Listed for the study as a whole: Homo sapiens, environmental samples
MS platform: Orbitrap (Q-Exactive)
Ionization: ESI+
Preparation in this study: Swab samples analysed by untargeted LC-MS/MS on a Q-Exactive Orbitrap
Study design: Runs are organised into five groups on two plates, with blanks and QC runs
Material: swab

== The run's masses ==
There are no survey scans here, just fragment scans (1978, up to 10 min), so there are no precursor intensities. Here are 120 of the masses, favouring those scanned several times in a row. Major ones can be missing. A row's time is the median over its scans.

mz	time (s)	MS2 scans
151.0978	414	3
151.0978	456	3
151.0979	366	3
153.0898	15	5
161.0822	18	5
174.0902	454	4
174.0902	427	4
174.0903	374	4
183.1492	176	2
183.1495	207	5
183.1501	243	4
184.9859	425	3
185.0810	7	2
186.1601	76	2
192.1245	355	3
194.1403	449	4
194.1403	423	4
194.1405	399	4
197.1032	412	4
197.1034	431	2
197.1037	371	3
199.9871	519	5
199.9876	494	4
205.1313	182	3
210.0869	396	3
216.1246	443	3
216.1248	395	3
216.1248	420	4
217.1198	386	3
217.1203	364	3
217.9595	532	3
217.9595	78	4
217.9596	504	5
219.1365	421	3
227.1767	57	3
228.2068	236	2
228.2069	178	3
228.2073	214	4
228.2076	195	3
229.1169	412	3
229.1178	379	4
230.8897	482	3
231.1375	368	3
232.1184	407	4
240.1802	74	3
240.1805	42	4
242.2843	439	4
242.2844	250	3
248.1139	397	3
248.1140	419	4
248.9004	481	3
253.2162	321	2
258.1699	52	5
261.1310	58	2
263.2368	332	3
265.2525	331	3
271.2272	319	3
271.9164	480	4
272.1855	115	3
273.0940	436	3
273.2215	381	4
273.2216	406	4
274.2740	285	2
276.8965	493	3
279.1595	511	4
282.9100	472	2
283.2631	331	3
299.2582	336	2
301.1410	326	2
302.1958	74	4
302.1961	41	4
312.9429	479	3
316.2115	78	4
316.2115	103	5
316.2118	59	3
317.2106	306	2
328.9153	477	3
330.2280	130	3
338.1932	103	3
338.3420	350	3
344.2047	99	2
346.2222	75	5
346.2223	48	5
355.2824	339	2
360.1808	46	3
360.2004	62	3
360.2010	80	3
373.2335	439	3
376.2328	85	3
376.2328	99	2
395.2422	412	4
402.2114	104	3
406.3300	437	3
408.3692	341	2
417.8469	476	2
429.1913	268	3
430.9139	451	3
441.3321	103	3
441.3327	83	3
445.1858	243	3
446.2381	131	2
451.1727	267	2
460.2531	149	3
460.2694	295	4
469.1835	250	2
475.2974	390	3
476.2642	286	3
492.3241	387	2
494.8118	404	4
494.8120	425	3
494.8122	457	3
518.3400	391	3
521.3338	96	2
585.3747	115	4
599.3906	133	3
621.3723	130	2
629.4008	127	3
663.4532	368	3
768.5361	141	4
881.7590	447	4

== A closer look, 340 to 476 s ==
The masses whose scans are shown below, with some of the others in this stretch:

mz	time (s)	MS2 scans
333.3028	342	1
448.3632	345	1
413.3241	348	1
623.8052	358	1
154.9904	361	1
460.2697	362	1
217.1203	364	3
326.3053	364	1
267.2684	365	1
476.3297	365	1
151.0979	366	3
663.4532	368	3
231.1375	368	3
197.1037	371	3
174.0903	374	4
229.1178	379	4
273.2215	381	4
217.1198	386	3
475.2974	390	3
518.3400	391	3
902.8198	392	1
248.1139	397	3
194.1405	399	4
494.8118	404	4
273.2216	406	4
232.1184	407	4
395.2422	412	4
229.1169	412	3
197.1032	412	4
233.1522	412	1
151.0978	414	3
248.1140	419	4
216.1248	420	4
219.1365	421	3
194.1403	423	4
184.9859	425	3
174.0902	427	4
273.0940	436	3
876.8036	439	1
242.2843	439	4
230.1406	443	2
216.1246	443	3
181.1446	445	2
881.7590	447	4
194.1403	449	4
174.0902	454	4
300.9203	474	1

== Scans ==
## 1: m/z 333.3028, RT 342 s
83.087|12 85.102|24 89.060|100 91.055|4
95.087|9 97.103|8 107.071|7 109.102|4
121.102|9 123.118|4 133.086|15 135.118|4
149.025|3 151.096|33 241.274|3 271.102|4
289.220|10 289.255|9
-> Small ions: 133.086 C6H13O3+, 89.060 C4H9O2+, 85.102 C6H13+. Possible markers: 89.060 (polyethylene glycol unit).

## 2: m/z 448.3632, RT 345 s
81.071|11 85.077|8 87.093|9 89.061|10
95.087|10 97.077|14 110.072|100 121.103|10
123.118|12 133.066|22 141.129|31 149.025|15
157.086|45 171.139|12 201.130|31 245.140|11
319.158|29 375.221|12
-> Ion formula probably C24H50NO6+. Another ion of the same compound would help confirm this.

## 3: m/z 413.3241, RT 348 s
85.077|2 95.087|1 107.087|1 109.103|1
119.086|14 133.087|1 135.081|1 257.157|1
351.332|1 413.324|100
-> Tentatively 2-[2-[2-(2-tetradecoxyethoxy)ethoxy]ethoxy]ethanol, CCCCCCCCCCCCCCOCCOCCOCCOCCO or a related isomer (C22H46O5, [M+Na]+). Another ion of the same compound would help confirm this. (p = 0.63).
Annotated peaks: 413.324 precursor; 135.081 C9H11O+; 119.086 C9H11+

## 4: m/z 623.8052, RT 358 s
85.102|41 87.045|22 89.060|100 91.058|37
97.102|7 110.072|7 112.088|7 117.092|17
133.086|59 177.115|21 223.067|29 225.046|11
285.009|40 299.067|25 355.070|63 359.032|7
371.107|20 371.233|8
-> Small ions: 133.086 C6H13O3+, 89.060 C4H9O2+, 85.102 C6H13+. Possible markers: 133.086 (polyethylene glycol unit), 89.060 (polyethylene glycol unit).

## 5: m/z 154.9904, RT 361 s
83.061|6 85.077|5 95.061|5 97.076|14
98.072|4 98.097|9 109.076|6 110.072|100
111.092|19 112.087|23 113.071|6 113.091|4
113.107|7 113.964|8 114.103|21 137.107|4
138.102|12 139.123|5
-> No confident match or formula.

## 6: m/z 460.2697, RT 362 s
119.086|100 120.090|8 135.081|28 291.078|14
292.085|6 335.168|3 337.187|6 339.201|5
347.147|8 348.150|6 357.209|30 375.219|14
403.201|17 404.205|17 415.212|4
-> Small ions: 135.081 C9H11O+, 119.086 C9H11+.

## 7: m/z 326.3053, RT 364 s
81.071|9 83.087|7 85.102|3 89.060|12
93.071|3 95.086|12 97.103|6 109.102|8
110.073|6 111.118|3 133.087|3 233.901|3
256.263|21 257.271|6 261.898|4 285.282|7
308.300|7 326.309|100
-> Small ions: 95.086 C7H11+, 93.071 C7H9+, 89.060 C4H9O2+. Possible markers: 89.060 (polyethylene glycol unit).

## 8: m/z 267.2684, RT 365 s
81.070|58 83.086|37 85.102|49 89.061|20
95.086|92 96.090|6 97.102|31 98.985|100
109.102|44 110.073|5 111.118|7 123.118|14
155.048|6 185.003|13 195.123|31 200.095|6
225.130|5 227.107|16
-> The ion is C18H35O+. (p = 1.00).
Annotated peaks: 111.118 C8H15+; 109.102 C8H13+; 97.102 C7H13+; 95.086 C7H11+; 85.102 C6H13+; 83.086 C6H11+; 81.070 C6H9+

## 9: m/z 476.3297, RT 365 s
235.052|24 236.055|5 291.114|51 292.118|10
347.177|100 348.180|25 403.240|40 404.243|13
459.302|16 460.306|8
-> Tentatively bis(2,4-ditert-butylphenyl) hydrogen phosphite, CC(C)(C)c1ccc(OP(O)Oc2ccc(C(C)(C)C)cc2C(C)(C)C)c(C(C)(C)C)c1 (C28H43O3P, [M+NH4]+). (p = 0.59).
Annotated peaks: 459.302 C28H44O3P+; 403.240 C24H36O3P+; 347.177 C20H28O3P+; 291.114 C16H20O3P+; 235.052 C12H12O3P+
Ranked candidates for C28H43O3P [M+NH4]+: bis(2,4-ditert-butylphenyl) hydrogen phosphite, CC(C)(C)c1ccc(OP(O)Oc2ccc(C(C)(C)C)cc2C(C)(C)C)c(C(C)(C)C)c1 59%; something else 41%

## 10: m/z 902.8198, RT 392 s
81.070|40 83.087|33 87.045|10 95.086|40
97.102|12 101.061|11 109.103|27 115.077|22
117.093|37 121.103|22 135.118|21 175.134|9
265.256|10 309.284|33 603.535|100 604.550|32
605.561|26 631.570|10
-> The ion is C57H108NO6+. This scan alone may not settle the call. (p = 0.98).
Annotated peaks: 604.550 C35H74NO6+; 603.535 C39H71O4+; 101.061 C5H9O2+; 97.102 C7H13+; 95.086 C7H11+; 81.070 C6H9+

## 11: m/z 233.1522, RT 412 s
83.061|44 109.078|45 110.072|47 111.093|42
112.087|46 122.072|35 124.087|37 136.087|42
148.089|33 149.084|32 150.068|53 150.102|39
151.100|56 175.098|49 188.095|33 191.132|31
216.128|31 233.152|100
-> Precursor loses C2H7N to 188.095. Small ions: 150.102 C8H12N3+, 136.087 C7H10N3+, 124.087 C6H10N3+, 112.087 C5H10N3+, 110.072 C5H8N3+, 83.061 C4H7N2+. Possible markers: 110.072 (histidine immonium).

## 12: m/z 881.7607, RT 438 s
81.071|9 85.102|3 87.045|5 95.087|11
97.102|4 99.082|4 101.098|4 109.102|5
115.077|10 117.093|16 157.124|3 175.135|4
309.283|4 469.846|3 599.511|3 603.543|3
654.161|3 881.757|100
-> Ion formula probably C55H102NaO6+. This scan alone may not settle the call.

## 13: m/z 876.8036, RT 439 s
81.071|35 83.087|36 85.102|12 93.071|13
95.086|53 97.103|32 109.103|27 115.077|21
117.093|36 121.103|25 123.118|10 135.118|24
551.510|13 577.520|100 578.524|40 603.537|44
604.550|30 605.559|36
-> The ion is C55H106NO6+.

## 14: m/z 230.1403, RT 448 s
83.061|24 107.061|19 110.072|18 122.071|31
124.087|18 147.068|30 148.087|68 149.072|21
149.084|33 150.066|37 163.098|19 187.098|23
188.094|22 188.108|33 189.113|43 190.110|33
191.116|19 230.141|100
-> Ion formula probably C12H16N5+. Another ion of the same compound would help confirm this.

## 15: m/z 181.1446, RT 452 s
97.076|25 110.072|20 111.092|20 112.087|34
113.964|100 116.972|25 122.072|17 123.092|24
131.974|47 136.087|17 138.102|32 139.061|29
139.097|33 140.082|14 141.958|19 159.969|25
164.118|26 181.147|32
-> Ion formula probably C9H17N4+. This spectrum alone may not be enough to confirm it.

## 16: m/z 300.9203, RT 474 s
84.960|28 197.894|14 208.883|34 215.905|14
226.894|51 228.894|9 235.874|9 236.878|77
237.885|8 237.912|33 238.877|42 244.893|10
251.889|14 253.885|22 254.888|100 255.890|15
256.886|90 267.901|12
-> Reads as inorganic or metal-containing ion. (p = 0.80)

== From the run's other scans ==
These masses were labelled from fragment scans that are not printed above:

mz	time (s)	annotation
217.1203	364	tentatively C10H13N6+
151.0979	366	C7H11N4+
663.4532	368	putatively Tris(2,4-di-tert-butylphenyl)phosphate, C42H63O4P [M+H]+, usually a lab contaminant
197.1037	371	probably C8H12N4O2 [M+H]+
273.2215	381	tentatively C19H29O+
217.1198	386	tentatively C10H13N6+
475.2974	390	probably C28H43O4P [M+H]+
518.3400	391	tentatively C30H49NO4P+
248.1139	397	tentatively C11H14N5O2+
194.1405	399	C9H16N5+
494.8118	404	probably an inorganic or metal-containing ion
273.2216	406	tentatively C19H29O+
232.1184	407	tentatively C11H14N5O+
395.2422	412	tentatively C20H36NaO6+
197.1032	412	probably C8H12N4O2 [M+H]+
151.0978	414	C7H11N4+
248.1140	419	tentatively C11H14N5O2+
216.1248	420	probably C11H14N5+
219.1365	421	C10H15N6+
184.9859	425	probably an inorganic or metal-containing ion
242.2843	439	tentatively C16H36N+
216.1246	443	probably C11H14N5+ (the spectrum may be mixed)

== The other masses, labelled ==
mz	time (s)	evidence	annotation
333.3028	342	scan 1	unknown
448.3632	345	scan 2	tentatively C24H50NO6+
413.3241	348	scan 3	tentatively 2-[2-[2-(2-tetradecoxyethoxy)ethoxy]ethoxy]ethanol or an isomer, C22H46O5 [M+Na]+, usually a lab contaminant
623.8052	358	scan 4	unknown
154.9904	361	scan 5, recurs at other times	unknown (perhaps background, or a peak's tail)
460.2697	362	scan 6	unknown
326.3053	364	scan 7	unknown
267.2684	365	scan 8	C18H35O+
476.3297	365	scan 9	tentatively bis(2,4-ditert-butylphenyl) hydrogen phosphite, C28H43O3P [M+NH4]+, usually a lab contaminant
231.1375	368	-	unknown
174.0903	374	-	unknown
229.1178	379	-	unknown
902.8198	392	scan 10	probably C57H108NO6+
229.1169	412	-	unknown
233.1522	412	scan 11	unknown
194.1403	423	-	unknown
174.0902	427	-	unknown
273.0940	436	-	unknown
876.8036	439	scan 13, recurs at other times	probably C55H106NO6+ (perhaps background, or a peak's tail)
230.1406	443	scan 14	tentatively C12H16N5+
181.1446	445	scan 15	tentatively C9H17N4+
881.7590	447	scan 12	tentatively C55H102NaO6+
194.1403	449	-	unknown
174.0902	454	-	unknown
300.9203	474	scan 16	probably an inorganic or metal-containing ion